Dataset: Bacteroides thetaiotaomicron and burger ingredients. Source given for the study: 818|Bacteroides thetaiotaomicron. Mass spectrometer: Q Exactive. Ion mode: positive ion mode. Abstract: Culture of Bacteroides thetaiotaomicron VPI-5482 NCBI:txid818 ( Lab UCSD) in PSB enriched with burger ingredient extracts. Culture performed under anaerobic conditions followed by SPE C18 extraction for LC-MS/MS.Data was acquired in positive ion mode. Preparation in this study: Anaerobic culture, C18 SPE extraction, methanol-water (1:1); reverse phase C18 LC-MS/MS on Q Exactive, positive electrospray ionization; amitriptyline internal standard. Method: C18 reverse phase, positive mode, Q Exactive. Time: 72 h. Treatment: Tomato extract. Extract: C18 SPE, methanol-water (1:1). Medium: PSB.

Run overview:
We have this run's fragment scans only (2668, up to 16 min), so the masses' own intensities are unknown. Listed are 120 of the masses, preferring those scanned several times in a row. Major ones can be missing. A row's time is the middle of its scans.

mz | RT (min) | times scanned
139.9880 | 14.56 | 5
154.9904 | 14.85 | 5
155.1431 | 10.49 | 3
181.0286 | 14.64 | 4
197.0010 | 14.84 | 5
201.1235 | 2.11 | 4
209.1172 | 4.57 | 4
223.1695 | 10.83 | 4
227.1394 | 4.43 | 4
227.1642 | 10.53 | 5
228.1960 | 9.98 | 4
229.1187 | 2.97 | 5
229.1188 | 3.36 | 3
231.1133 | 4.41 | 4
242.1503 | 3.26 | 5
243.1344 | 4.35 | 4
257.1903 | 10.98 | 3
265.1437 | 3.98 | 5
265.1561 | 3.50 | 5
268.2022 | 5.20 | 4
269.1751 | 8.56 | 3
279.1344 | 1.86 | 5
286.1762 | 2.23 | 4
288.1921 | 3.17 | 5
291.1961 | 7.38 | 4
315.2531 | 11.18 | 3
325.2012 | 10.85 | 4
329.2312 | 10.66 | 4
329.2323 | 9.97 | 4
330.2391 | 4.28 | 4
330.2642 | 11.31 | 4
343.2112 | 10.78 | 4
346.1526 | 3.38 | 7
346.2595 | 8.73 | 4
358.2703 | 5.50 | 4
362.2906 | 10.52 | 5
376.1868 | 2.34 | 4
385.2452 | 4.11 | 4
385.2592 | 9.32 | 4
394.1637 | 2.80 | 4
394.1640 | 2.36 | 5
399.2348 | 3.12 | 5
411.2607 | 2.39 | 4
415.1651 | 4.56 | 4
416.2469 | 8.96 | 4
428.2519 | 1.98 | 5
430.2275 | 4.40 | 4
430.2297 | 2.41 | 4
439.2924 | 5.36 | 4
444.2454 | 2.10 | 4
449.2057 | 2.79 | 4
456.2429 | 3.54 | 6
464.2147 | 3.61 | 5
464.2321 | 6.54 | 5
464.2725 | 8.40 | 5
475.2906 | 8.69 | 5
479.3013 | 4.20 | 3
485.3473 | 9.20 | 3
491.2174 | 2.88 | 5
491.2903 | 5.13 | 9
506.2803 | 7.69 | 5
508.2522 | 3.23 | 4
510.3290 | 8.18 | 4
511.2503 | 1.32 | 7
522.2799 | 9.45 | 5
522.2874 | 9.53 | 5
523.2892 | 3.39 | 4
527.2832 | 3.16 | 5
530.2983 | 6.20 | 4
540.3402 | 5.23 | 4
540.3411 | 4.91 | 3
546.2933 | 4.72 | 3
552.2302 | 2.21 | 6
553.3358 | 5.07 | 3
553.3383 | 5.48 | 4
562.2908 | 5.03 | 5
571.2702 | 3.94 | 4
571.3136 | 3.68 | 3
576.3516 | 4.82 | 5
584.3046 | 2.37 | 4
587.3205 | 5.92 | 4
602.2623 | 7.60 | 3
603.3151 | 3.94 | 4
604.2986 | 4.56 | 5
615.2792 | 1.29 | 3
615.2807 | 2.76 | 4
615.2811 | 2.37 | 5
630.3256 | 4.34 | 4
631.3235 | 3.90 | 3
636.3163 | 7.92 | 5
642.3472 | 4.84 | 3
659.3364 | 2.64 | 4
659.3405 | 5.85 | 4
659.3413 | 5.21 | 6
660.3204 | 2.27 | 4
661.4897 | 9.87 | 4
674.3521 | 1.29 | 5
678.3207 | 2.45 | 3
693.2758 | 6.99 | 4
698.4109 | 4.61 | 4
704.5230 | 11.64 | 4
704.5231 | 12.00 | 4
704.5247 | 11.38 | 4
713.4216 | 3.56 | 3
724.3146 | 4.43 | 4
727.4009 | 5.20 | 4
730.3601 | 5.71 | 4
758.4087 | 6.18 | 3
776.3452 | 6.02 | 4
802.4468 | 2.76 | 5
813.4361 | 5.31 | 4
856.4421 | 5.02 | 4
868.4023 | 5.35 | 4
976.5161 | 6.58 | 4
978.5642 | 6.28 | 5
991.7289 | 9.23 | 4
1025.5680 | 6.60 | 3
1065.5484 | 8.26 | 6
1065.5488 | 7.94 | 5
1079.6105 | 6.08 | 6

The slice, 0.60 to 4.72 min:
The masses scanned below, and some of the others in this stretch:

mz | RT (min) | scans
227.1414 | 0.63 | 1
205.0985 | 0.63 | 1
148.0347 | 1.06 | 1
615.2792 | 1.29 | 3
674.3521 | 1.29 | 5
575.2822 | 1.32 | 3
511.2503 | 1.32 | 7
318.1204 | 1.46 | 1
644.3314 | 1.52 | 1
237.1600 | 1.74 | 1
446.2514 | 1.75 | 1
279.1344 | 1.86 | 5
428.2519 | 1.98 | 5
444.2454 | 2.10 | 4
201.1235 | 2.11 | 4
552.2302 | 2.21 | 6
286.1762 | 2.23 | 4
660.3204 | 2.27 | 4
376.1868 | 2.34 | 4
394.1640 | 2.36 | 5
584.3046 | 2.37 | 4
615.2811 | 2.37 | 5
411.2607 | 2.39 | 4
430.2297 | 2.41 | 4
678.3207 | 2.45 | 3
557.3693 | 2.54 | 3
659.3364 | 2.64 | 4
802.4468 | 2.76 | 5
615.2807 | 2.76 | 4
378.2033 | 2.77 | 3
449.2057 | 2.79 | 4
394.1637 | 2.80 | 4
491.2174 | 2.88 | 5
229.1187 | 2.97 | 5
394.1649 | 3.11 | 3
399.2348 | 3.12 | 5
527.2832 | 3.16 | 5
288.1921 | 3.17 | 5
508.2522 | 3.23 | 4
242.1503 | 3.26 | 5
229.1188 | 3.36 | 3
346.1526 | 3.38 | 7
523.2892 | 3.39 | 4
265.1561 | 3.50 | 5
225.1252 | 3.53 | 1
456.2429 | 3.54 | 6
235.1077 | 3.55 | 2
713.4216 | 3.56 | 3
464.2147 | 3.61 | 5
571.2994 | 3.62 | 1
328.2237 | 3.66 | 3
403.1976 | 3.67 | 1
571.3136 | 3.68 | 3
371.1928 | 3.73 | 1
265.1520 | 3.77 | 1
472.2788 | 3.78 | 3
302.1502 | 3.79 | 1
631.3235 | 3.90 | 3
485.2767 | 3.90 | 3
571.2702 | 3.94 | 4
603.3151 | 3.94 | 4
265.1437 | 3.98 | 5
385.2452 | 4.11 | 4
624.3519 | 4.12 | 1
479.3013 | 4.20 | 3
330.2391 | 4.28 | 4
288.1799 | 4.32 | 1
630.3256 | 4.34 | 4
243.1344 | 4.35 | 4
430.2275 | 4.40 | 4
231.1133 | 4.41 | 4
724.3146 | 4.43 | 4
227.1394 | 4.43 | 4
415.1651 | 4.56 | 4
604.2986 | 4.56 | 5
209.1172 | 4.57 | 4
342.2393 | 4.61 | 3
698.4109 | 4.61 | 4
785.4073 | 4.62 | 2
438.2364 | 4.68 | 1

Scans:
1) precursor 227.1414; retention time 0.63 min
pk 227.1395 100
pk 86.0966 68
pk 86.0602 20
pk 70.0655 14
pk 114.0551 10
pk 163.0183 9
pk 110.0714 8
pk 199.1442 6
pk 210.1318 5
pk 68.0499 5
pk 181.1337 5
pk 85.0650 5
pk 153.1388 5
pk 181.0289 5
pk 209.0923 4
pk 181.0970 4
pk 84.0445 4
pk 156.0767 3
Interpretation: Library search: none. Formula: undetermined. By mass alone: 85.0650 C5H9O+, 70.0655 C4H8N+, 68.0499 C4H6N+. Often a marker: 70.0655 (proline immonium); isomers are possible.

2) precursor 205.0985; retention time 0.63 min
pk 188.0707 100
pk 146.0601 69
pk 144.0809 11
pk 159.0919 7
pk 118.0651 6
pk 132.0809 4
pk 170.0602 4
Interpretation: Likely Tryptophan, NC(Cc1c[nH]c2ccccc12)C(=O)O (C11H12N2O2, [M+H]+).
Peak formulas, by exact mass:
- 118.0651 C8H8N+ from *c1c[nH]c2ccccc12
- 144.0809 C10H10N+ (loss of CH3NO2)
- 146.0601 C9H8NO+ (loss of C2H5NO)
- 159.0919 C10H11N2+ tryptophan immonium
- 188.0707 C11H10NO2+ (loss of NH3)
Structure candidates for C11H12N2O2 [M+H]+, most likely first:
- Tryptophan, NC(Cc1c[nH]c2ccccc12)C(=O)O (0.84)
- other (0.16)

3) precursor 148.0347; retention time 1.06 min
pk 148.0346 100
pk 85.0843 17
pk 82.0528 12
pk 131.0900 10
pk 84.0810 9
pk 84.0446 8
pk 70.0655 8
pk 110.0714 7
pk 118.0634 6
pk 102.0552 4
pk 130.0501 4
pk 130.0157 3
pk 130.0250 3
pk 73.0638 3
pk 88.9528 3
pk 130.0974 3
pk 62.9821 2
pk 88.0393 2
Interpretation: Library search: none. Formula: undetermined. Losses from the precursor: H2O to 130.0250.

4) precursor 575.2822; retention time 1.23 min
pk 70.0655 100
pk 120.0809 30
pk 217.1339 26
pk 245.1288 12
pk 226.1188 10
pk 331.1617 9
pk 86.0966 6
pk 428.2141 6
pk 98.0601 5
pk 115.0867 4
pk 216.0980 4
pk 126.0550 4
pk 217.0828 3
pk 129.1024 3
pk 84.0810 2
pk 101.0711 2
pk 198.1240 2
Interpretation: [M+H]+ of C27H38N6O8; probably NC(=O)CCC(NC(=O)C1CCCN1C(=O)C1CCCN1C(=O)C(N)Cc1ccccc1)C(=O)NC(CO)C(=O)O or a near isomer.
Peak formulas, by exact mass:
- 70.0655 C4H8N+
- 86.0966 C5H12N+
- 98.0601 C5H8NO+
- 115.0867 C5H11N2O+
- 120.0809 C8H10N+
- 216.0980 C8H14N3O4+
- 217.1339 C13H17N2O+
- 226.1188 C10H16N3O3+
- 245.1288 C14H17N2O2+
- 331.1617 C13H23N4O6+
- 428.2141 C18H30N5O7+

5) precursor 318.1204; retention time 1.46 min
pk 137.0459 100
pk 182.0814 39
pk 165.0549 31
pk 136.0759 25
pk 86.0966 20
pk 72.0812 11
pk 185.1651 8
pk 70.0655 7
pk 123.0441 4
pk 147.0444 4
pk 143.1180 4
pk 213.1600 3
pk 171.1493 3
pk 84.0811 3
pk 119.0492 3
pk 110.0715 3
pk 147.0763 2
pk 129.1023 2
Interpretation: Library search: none. Formula candidates: C14H16N5O4+, score 0.24. By mass alone: 137.0459 C5H5N4O+, 136.0759 C8H10NO+, 86.0966 C5H12N+, 72.0812 C4H10N+, 70.0655 C4H8N+. Often a marker: 136.0759 (tyrosine immonium), 86.0966 (leucine or isoleucine immonium); isomers are possible.

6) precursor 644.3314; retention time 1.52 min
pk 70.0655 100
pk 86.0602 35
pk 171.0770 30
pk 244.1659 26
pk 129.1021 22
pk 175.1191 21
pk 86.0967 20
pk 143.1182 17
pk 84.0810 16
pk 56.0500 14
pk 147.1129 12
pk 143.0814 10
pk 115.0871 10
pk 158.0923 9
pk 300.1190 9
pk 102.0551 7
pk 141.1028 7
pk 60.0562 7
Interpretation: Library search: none. Formula: undetermined. By mass alone: 171.0770 C7H11N2O3+, 158.0923 C6H12N3O2+, 147.1129 C6H15N2O2+, 143.1182 C7H15N2O+, 143.0814 C6H11N2O2+, 141.1028 C7H13N2O+, 129.1021 C6H13N2O+, 115.0871 C5H11N2O+, 102.0551 C4H8NO2+, 86.0967 C5H12N+, 86.0602 C4H8NO+, 84.0810 C5H10N+, 70.0655 C4H8N+, 56.0500 C3H6N+. Often a marker: 86.0967 (leucine or isoleucine immonium), 84.0810 (lysine or pipecolate immonium), 70.0655 (proline immonium); isomers are possible.

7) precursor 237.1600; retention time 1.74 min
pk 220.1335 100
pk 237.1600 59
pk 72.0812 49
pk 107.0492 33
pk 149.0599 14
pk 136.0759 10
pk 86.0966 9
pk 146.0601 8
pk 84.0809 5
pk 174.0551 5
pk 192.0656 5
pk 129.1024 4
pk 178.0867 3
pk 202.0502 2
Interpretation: Likely N-(4-aminobutyl)-3-(4-hydroxyphenyl)propanimidic acid, NCCCCNC(=O)CCc1ccc(O)cc1 (C13H20N2O2, [M+H]+).
Peak formulas, by exact mass:
- 72.0812 C4H10N+ from *CCCCN
- 84.0809 C5H10N+
- 86.0966 C5H12N+
- 107.0492 C7H7O+ hydroxybenzyl
- 129.1024 C6H13N2O+ from *CC(=O)NCCCCN
- 136.0759 C8H10NO+
- 149.0599 C9H9O2+ from *C(=O)CCc1ccc(O)cc1
- 220.1335 C13H18NO2+ (loss of NH3)
- 237.1600 precursor
Structure candidates for C13H20N2O2 [M+H]+, most likely first:
- N-(4-aminobutyl)-3-(4-hydroxyphenyl)propanimidic acid, NCCCCNC(=O)CCc1ccc(O)cc1 (0.74)
- other (0.26)

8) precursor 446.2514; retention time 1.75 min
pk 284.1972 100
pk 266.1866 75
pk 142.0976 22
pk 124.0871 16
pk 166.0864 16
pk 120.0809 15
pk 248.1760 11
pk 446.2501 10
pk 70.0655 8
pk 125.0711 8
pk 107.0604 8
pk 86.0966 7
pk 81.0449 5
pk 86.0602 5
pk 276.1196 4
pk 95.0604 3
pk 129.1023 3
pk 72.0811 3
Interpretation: Best ion formula, uncertain: C20H36N3O8+. A better scan would help confirm this.
Peak formulas, by exact mass:
- 70.0655 C4H8N+
- 81.0449 C4H5N2+
- 86.0602 C4H8NO+
- 86.0966 C5H12N+
- 107.0604 C6H7N2+
- 120.0809 C8H10N+
- 124.0871 C6H10N3+
- 125.0711 C6H9N2O+
- 142.0976 C6H12N3O+
- 166.0864 C9H12NO2+
- 248.1760 C14H22N3O+
- 266.1866 C14H24N3O2+
- 276.1196 C10H18N3O6+
- 284.1972 C14H26N3O3+
- 446.2501 precursor

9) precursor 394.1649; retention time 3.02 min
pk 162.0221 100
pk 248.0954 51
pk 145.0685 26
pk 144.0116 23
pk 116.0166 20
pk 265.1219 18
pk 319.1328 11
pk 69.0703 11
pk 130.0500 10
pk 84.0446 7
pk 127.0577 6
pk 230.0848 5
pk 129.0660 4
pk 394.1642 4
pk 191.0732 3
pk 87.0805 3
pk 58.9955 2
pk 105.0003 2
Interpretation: C15H28N3O7S+; most likely C15H27N3O7S as [M+H]+. No structure assigned.
Peak formulas, by exact mass:
- 69.0703 C5H9+
- 84.0446 C4H6NO+
- 116.0166 C4H6NOS+
- 127.0577 C7H11S+
- 129.0660 C5H9N2O2+
- 130.0500 C5H8NO3+
- 144.0116 C5H6NO2S+
- 145.0685 C7H13OS+
- 162.0221 C5H8NO3S+
- 230.0848 C10H16NO3S+
- 248.0954 C10H18NO4S+
- 265.1219 C10H21N2O4S+
- 319.1328 C13H23N2O5S+ (loss of C2H5NO2)
- 394.1642 precursor
Structure candidates for C15H27N3O7S [M+H]+, most likely first:
- NC(CCC(=O)NC(CSCCCCCO)C(=O)NCC(=O)O)C(=O)O (0.09)
- CC(C)(CCO)SCC(NC(=O)CCC(N)C(=O)O)C(=O)NCC(=O)O (0.09)
- CCCC(O)CSCC(NC(=O)CCC(N)C(=O)O)C(=O)NCC(=O)O (0.05)
- other (0.77)

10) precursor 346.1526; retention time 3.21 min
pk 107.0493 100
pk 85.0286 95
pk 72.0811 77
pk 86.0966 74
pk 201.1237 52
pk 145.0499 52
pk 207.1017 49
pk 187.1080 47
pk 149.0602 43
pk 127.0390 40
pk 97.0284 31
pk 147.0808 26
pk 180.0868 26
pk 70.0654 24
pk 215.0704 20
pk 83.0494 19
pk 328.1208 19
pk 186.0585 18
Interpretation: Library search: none. Formula: undetermined. By mass alone: 145.0499 C6H9O4+, 127.0390 C6H7O3+, 107.0493 C7H7O+, 97.0284 C5H5O2+, 86.0966 C5H12N+, 85.0286 C4H5O2+, 83.0494 C5H7O+, 72.0811 C4H10N+, 70.0654 C4H8N+. Often a marker: 86.0966 (leucine or isoleucine immonium), 70.0654 (proline immonium); isomers are possible.

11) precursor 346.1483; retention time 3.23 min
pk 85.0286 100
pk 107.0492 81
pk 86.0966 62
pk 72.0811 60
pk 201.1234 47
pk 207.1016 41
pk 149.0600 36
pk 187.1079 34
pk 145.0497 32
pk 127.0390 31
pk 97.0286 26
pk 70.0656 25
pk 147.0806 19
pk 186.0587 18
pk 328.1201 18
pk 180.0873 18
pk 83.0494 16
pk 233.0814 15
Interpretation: Best ion formula, uncertain: C15H24NO8+. A better scan would help confirm this.
Peak formulas, by exact mass:
- 83.0494 C5H7O+
- 85.0286 C4H5O2+
- 97.0286 C5H5O2+
- 107.0492 C7H7O+
- 127.0390 C6H7O3+
- 145.0497 C6H9O4+
- 147.0806 C10H11O+
- 149.0600 C9H9O2+
- 180.0873 C6H14NO5+
- 207.1016 C12H15O3+
- 233.0814 C13H13O4+

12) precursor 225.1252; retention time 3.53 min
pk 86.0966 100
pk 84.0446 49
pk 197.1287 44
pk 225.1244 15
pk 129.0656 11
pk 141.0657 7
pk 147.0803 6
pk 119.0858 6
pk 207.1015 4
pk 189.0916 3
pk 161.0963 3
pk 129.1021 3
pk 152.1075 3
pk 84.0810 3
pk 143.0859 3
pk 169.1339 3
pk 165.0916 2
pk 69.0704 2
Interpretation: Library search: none. Formula: undetermined. By mass alone: 119.0858 C9H11+, 86.0966 C5H12N+, 84.0446 C4H6NO+. Often a marker: 86.0966 (leucine or isoleucine immonium), 84.0446 (glutamate or glutamine fragment); isomers are possible.

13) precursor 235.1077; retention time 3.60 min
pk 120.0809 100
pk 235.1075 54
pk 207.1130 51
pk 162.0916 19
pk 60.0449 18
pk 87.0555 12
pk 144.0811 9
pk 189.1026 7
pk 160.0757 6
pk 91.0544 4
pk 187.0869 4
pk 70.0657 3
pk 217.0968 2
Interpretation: [M+H]+ of C12H14N2O3; a weak lead is CYCLO(-PHE-SER), O=C1NC(Cc2ccccc2)C(=O)NC1CO or something close to it.
Peak formulas, by exact mass:
- 60.0449 C2H6NO+
- 87.0555 C3H7N2O+
- 91.0544 C7H7+
- 120.0809 C8H10N+
- 144.0811 C10H10N+ (loss of C2H5NO3)
- 160.0757 C10H10NO+ (loss of C2H5NO2)
- 162.0916 C10H12NO+ (loss of C2H3NO2)
- 189.1026 C11H13N2O+ (loss of CH2O2)
- 207.1130 C11H15N2O2+ (loss of CO)
- 235.1075 precursor

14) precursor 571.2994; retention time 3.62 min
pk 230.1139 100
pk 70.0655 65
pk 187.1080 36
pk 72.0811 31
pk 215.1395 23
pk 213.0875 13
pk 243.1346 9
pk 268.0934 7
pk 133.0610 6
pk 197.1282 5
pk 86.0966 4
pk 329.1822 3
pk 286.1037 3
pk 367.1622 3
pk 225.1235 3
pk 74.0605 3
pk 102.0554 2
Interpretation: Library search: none. Formula: undetermined. By mass alone: 72.0811 C4H10N+, 70.0655 C4H8N+. Often a marker: 70.0655 (proline immonium); isomers are possible.

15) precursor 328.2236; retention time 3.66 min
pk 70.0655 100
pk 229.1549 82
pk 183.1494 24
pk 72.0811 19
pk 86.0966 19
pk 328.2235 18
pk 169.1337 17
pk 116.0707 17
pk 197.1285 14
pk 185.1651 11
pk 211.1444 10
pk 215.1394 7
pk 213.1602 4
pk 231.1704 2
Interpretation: [M+H]+ of C16H29N3O4; a weak lead is Diprotin B, CC(C)CC(NC(=O)C1CCCN1C(=O)C(N)C(C)C)C(=O)O or something close to it.
Peak formulas, by exact mass:
- 70.0655 C4H8N+
- 72.0811 C4H10N+
- 86.0966 C5H12N+
- 116.0707 C5H10NO2+
- 169.1337 C9H17N2O+
- 183.1494 C10H19N2O+
- 185.1651 C10H21N2O+
- 197.1285 C10H17N2O2+
- 211.1444 C11H19N2O2+
- 215.1394 C10H19N2O3+
- 229.1549 C11H21N2O3+ (loss of C5H9NO)
- 328.2235 precursor
Structure candidates for C16H29N3O4 [M+H]+, most likely first:
- Diprotin B, CC(C)CC(NC(=O)C1CCCN1C(=O)C(N)C(C)C)C(=O)O (0.30)
- CCC(C)C(NC(=O)C1CCCN1C(=O)C(N)C(C)C)C(=O)O (0.11)
- other (0.59)

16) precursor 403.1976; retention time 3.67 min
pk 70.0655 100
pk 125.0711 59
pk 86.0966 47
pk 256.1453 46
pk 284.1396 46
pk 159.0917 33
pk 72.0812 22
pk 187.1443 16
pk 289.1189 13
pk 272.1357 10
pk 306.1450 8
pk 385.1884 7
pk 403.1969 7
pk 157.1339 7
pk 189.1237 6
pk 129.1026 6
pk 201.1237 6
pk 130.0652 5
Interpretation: [M+H]+ of C20H26N4O5; probably CC(O)C(NC(=O)C(Cc1c[nH]c2ccccc12)NC(=O)C1CCCN1)C(=O)O or a near isomer.
Peak formulas, by exact mass:
- 70.0655 C4H8N+
- 72.0812 C4H10N+
- 86.0966 C5H12N+
- 125.0711 C6H9N2O+
- 129.1026 C6H13N2O+
- 130.0652 C9H8N+
- 157.1339 C8H17N2O+
- 159.0917 C10H11N2+
- 187.1443 C9H19N2O2+
- 189.1237 C8H17N2O3+
- 201.1237 C9H17N2O3+
- 256.1453 C15H18N3O+
- 284.1396 C16H18N3O2+
- 289.1189 C15H17N2O4+
- 306.1450 C15H20N3O4+ (loss of C5H7NO)
- 385.1884 C20H25N4O4+ (loss of H2O)
- 403.1969 precursor

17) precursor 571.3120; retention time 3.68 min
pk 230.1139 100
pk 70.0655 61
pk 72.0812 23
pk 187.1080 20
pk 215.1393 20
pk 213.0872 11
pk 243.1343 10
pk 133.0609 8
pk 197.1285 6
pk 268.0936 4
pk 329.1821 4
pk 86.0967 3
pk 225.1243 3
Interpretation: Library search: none. Formula: undetermined. By mass alone: 72.0812 C4H10N+, 70.0655 C4H8N+. Often a marker: 70.0655 (proline immonium); isomers are possible.

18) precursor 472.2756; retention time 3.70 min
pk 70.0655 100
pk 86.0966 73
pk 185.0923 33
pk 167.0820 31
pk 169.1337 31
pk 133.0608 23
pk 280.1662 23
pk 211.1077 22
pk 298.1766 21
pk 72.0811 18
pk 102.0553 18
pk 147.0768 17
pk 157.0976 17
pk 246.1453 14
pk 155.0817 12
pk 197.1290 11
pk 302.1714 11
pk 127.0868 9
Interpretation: C21H38N5O7+; most likely C21H37N5O7 as [M+H]+. No structure assigned. A better scan would help confirm this.
Peak formulas, by exact mass:
- 70.0655 C4H8N+
- 72.0811 C4H10N+
- 86.0966 C5H12N+
- 102.0553 C4H8NO2+
- 127.0868 C6H11N2O+
- 133.0608 C4H9N2O3+
- 147.0768 C5H11N2O3+
- 155.0817 C7H11N2O2+
- 157.0976 C7H13N2O2+
- 167.0820 C8H11N2O2+
- 169.1337 C9H17N2O+
- 185.0923 C8H13N2O3+
- 197.1290 C10H17N2O2+
- 211.1077 C10H15N2O3+
- 246.1453 C10H20N3O4+
- 280.1662 C14H22N3O3+
- 298.1766 C14H24N3O4+
- 302.1714 C13H24N3O5+

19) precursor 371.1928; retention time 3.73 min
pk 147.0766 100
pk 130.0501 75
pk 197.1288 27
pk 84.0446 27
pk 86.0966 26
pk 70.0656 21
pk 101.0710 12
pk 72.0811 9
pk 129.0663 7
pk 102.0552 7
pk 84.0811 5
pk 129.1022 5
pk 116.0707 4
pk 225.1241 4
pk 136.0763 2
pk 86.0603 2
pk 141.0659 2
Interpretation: C16H27N4O6+; most likely C16H26N4O6 as [M+H]+. No structure assigned. Likely class: Carboxylic acids and derivatives.
Peak formulas, by exact mass:
- 70.0656 C4H8N+
- 72.0811 C4H10N+
- 84.0446 C4H6NO+
- 84.0811 C5H10N+
- 86.0966 C5H12N+
- 101.0710 C4H9N2O+
- 102.0552 C4H8NO2+
- 116.0707 C5H10NO2+
- 129.0663 C5H9N2O2+
- 129.1022 C6H13N2O+
- 130.0501 C5H8NO3+
- 147.0766 C5H11N2O3+
- 197.1288 C10H17N2O2+
Structure candidates for C16H26N4O6 [M+H]+, most likely first:
- CC(C)CC(NC(=O)C1CCC(=O)N1)C(=O)NC(CCC(N)=O)C(=O)O (in silico) (0.07)
- CCC(C)C(NC(=O)C1CCC(=O)N1)C(=O)NC(CCC(N)=O)C(=O)O (in silico) (0.05)
- other (0.88)

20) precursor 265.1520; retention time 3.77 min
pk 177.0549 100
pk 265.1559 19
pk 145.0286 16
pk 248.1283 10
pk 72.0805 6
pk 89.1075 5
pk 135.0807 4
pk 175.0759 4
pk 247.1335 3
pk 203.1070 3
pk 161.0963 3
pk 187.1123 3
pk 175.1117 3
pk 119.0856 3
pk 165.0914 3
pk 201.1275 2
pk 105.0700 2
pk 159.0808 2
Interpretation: [M+H]+ of C14H20N2O3; a weak lead is Feruloylputrescine, COc1cc(C=CC(=O)NCCCCN)ccc1O or something close to it.
Peak formulas, by exact mass:
- 72.0805 C4H10N+
- 89.1075 C4H13N2+
- 135.0807 C9H11O+
- 145.0286 C9H5O2+
- 175.0759 C11H11O2+ (loss of C3H10N2O)
- 177.0549 C10H9O3+ (loss of C4H12N2)
- 248.1283 C14H18NO3+ (loss of NH3)
- 265.1559 precursor

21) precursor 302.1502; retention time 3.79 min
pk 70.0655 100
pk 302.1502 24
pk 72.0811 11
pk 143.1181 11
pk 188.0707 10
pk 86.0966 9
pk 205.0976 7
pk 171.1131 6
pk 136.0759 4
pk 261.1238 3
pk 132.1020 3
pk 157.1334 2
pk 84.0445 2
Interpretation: [M+H]+ of C16H19N3O3; probably prolyltryptophan, O=C(O)C(Cc1c[nH]c2ccccc12)NC(=O)C1CCCN1 or a near isomer. Likely class: Carboxylic acids and derivatives.
Peak formulas, by exact mass:
- 70.0655 C4H8N+
- 72.0811 C4H10N+
- 86.0966 C5H12N+
- 143.1181 C7H15N2O+
- 171.1131 C8H15N2O2+
- 188.0707 C11H10NO2+
- 205.0976 C11H13N2O2+ (loss of C5H7NO)
- 302.1502 precursor

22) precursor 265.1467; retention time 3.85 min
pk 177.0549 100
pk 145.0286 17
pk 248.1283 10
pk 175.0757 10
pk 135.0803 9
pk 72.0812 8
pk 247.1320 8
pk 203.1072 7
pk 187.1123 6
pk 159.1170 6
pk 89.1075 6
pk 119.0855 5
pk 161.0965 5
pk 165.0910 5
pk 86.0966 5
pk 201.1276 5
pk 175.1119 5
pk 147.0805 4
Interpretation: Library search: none. Formula: undetermined. By mass alone: 159.1170 C12H15+, 119.0855 C9H11+, 86.0966 C5H12N+, 72.0812 C4H10N+.

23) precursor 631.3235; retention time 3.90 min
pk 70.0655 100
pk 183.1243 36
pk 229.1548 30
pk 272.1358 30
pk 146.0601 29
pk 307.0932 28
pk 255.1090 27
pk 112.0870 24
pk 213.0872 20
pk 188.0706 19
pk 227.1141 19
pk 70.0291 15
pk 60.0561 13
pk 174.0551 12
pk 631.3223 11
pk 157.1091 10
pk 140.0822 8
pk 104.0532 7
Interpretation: C26H47N8O8S+; most likely C26H46N8O8S as [M+H]+. No structure assigned.
Peak formulas, by exact mass:
- 70.0291 C3H4NO+
- 70.0655 C4H8N+
- 104.0532 C4H10NS+
- 112.0870 C5H10N3+
- 140.0822 C6H10N3O+
- 146.0601 C9H8NO+
- 157.1091 C6H13N4O+
- 183.1243 C8H15N4O+
- 227.1141 C9H15N4O3+
- 229.1548 C11H21N2O3+
- 255.1090 C10H15N4O4+
- 272.1358 C10H18N5O4+
- 631.3223 precursor
Structure candidates for C26H46N8O8S [M+H]+, most likely first:
- CSCCC(NC(=O)C(CC(=O)O)NC(=O)C(N)CCCNC(=N)N)C(=O)N1CCCC1C(=O)NC(CC(C)C)C(=O)O (in silico) (0.11)
- other (0.89)

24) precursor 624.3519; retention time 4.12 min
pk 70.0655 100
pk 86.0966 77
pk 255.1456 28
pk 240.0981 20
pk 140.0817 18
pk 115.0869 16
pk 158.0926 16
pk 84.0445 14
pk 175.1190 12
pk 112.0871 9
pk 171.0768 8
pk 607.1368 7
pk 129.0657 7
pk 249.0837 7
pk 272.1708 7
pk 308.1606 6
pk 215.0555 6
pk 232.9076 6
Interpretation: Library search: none. Formula: undetermined. By mass alone: 171.0768 C7H11N2O3+, 158.0926 C6H12N3O2+, 140.0817 C6H10N3O+, 129.0657 C5H9N2O2+, 115.0869 C5H11N2O+, 112.0871 C5H10N3+, 86.0966 C5H12N+, 84.0445 C4H6NO+, 70.0655 C4H8N+. Often a marker: 86.0966 (leucine or isoleucine immonium), 70.0655 (proline immonium); isomers are possible.

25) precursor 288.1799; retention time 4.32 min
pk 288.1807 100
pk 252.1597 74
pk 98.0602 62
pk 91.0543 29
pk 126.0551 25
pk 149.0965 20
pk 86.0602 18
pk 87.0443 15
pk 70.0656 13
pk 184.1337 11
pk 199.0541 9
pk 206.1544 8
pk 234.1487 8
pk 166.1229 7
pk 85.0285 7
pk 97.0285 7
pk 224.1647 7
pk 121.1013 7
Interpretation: C14H26NO5+; most likely C14H25NO5 as [M+H]+. No structure assigned.
Peak formulas, by exact mass:
- 70.0656 C4H8N+
- 85.0285 C4H5O2+
- 86.0602 C4H8NO+
- 87.0443 C4H7O2+
- 91.0543 C7H7+
- 97.0285 C5H5O2+
- 98.0602 C5H8NO+
- 121.1013 C9H13+
- 126.0551 C6H8NO2+
- 149.0965 C10H13O+
- 166.1229 C10H16NO+
- 184.1337 C10H18NO2+
- 206.1544 C13H20NO+
- 224.1647 C13H22NO2+ (loss of CH2O2 + H2O)
- 234.1487 C14H20NO2+ (loss of 3 H2O)
- 252.1597 C14H22NO3+ (loss of 2 H2O)
- 288.1807 precursor

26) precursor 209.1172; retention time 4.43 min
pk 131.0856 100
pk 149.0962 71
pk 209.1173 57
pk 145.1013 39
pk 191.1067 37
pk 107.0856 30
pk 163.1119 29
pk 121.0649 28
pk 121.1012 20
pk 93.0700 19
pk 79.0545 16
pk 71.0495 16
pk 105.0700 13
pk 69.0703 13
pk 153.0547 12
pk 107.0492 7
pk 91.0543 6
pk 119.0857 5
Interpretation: [M+H-H2O]+ of C12H18O4; a weak lead is 12-hydroxyjasmonic acid, O=C(O)CC1CCC(=O)C1CC=CCCO or something close to it.
Peak formulas, by exact mass:
- 69.0703 C5H9+
- 71.0495 C4H7O+
- 79.0545 C6H7+
- 91.0543 C7H7+
- 93.0700 C7H9+
- 105.0700 C8H9+
- 107.0492 C7H7O+
- 107.0856 C8H11+
- 119.0857 C9H11+ (loss of C3H6O3)
- 121.0649 C8H9O+ (loss of C4H8O2)
- 121.1012 C9H13+ (loss of C3H4O3)
- 131.0856 C10H11+ (loss of C2H6O3)
- 145.1013 C11H13+ (loss of CH2O2 + H2O)
- 149.0962 C10H13O+ (loss of C2H4O2)
- 153.0547 C8H9O3+ (loss of C4H8)
- 163.1119 C11H15O+ (loss of CH2O2)
- 191.1067 C12H15O2+ (loss of H2O)
- 209.1173 precursor
Structure candidates for C12H18O4 [M+H-H2O]+, most likely first:
- 12-hydroxyjasmonic acid, O=C(O)CC1CCC(=O)C1CC=CCCO (0.23)
- 4'-hydroxyjasmonic acid, CC(O)C=CCC1C(=O)CCC1CC(=O)O (0.06)
- other (0.71)

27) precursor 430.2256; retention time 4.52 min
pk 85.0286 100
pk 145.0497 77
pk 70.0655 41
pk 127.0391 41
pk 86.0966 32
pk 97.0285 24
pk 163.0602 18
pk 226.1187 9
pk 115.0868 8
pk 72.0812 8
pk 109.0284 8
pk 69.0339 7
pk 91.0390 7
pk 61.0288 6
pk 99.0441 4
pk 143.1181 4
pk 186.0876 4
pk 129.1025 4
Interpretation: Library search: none. Formula: undetermined. By mass alone: 145.0497 C6H9O4+, 127.0391 C6H7O3+, 115.0868 C5H11N2O+, 109.0284 C6H5O2+, 97.0285 C5H5O2+, 91.0390 C3H7O3+, 86.0966 C5H12N+, 85.0286 C4H5O2+, 72.0812 C4H10N+, 70.0655 C4H8N+, 69.0339 C4H5O+, 61.0288 C2H5O2+. Often a marker: 86.0966 (leucine or isoleucine immonium), 70.0655 (proline immonium); isomers are possible.

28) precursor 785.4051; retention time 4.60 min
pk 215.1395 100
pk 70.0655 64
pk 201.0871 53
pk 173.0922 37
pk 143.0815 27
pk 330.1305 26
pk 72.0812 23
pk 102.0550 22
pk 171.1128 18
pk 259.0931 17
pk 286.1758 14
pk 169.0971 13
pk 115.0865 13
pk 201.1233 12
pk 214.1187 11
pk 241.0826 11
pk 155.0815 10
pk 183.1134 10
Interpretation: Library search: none. Formula: undetermined. By mass alone: 173.0922 C7H13N2O3+, 171.1128 C8H15N2O2+, 169.0971 C8H13N2O2+, 155.0815 C7H11N2O2+, 143.0815 C6H11N2O2+, 115.0865 C5H11N2O+, 102.0550 C4H8NO2+, 72.0812 C4H10N+, 70.0655 C4H8N+. Often a marker: 70.0655 (proline immonium); isomers are possible.

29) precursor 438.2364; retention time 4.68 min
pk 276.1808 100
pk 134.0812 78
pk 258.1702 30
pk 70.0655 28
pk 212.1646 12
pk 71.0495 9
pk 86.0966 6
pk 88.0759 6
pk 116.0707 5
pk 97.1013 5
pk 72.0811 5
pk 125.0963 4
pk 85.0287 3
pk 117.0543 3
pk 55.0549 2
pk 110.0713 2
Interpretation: Best ion formula, uncertain: C19H36NO10+.
Peak formulas, by exact mass:
- 70.0655 C4H8N+
- 71.0495 C4H7O+
- 72.0811 C4H10N+
- 86.0966 C5H12N+
- 88.0759 C4H10NO+
- 97.1013 C7H13+
- 116.0707 C5H10NO2+
- 125.0963 C8H13O+
- 134.0812 C5H12NO3+
- 212.1646 C12H22NO2+
- 258.1702 C13H24NO4+
- 276.1808 C13H26NO5+

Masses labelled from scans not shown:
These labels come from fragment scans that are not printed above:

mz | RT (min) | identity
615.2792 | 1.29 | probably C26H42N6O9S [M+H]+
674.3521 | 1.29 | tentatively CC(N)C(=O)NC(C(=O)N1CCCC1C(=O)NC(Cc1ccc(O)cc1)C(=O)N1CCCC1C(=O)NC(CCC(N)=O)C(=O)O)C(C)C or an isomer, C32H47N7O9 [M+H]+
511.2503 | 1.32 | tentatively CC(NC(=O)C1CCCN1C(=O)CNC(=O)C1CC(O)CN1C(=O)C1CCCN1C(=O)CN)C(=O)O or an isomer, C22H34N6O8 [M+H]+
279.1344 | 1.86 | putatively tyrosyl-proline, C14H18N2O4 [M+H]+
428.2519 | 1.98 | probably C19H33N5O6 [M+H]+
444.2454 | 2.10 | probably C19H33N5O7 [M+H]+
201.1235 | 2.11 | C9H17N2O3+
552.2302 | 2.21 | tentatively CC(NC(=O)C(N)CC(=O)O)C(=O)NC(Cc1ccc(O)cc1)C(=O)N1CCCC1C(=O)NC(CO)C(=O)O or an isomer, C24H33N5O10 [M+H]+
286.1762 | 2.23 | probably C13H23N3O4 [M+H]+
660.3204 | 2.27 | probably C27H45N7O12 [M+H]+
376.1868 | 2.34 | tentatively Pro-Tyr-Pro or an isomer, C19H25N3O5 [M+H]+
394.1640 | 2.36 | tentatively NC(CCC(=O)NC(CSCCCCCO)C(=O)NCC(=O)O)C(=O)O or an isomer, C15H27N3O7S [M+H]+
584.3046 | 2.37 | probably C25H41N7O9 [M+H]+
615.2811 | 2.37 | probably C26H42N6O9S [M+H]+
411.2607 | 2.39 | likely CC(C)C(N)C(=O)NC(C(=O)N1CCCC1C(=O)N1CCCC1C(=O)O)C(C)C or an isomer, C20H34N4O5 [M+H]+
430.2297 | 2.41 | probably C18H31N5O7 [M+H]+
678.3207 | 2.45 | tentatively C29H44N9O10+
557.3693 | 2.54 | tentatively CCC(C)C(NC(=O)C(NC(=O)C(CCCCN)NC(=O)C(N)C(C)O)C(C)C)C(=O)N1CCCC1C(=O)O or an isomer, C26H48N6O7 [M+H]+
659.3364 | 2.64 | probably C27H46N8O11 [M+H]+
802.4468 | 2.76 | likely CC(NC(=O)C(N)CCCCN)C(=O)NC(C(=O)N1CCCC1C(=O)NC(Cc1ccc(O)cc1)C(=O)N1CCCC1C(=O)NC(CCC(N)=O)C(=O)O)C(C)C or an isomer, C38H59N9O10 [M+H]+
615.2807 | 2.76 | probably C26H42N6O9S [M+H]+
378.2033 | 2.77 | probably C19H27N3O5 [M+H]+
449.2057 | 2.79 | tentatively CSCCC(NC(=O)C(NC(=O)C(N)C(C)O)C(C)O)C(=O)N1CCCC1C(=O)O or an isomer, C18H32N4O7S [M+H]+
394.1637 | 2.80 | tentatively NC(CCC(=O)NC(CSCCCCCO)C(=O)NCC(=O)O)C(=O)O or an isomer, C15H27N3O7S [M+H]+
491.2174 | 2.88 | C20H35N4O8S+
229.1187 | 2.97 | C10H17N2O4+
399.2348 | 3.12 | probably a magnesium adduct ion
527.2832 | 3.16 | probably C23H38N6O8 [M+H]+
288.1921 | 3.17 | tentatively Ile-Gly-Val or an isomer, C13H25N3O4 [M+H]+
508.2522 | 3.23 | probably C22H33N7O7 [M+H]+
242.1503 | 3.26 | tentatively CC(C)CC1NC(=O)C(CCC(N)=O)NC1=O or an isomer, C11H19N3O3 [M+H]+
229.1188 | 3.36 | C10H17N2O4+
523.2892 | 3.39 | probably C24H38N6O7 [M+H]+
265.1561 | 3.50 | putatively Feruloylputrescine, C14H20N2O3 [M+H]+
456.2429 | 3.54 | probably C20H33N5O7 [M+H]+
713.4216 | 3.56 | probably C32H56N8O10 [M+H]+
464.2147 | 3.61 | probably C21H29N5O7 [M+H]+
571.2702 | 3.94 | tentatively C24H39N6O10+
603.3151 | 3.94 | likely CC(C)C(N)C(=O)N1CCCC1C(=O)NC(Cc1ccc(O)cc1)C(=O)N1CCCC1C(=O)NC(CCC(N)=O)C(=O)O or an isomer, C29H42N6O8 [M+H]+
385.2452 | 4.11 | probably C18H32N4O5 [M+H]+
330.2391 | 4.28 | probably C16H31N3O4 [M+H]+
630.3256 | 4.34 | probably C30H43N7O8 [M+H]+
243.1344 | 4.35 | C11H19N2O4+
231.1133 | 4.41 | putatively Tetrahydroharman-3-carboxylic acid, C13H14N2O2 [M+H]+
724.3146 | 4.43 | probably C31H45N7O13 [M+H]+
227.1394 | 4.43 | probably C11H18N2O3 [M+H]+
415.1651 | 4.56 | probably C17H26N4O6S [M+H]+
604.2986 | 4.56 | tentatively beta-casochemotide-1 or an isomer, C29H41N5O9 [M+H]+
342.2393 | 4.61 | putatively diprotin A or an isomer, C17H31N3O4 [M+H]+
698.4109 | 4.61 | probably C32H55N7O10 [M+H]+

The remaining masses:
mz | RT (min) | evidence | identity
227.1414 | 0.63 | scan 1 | unassigned
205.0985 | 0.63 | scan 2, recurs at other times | likely Tryptophan, C11H12N2O2 [M+H]+ (perhaps background, or a peak's tail)
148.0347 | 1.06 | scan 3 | unassigned
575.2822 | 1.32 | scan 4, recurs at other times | likely NC(=O)CCC(NC(=O)C1CCCN1C(=O)C1CCCN1C(=O)C(N)Cc1ccccc1)C(=O)NC(CO)C(=O)O or an isomer, C27H38N6O8 [M+H]+ (perhaps background, or a peak's tail)
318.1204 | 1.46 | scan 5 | unassigned
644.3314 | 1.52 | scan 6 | unassigned
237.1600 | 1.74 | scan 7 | likely N-(4-aminobutyl)-3-(4-hydroxyphenyl)propanimidic acid, C13H20N2O2 [M+H]+
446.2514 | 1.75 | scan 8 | tentatively C20H36N3O8+
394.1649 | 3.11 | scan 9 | probably C15H27N3O7S [M+H]+
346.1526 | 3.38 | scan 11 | tentatively C15H24NO8+
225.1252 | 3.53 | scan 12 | unassigned
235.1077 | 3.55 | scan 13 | tentatively CYCLO(-PHE-SER) or an isomer, C12H14N2O3 [M+H]+
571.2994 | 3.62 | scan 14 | unassigned
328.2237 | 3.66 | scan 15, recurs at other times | tentatively Diprotin B or an isomer, C16H29N3O4 [M+H]+ (perhaps background, or a peak's tail)
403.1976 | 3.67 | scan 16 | likely CC(O)C(NC(=O)C(Cc1c[nH]c2ccccc12)NC(=O)C1CCCN1)C(=O)O or an isomer, C20H26N4O5 [M+H]+
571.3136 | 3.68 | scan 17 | unassigned
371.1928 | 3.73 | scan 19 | probably C16H26N4O6 [M+H]+
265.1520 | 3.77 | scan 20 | tentatively Feruloylputrescine or an isomer, C14H20N2O3 [M+H]+
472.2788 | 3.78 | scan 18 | probably C21H37N5O7 [M+H]+
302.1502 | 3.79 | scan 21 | likely prolyltryptophan or an isomer, C16H19N3O3 [M+H]+
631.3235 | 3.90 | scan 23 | probably C26H46N8O8S [M+H]+
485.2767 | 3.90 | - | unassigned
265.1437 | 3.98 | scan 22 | unassigned
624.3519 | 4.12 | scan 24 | unassigned
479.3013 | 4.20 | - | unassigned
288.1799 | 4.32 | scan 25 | probably C14H25NO5 [M+H]+
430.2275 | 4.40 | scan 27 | unassigned
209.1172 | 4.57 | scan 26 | tentatively 12-hydroxyjasmonic acid or an isomer, C12H18O4 [M+H-H2O]+
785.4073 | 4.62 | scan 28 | unassigned
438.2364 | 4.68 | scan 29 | tentatively C19H36NO10+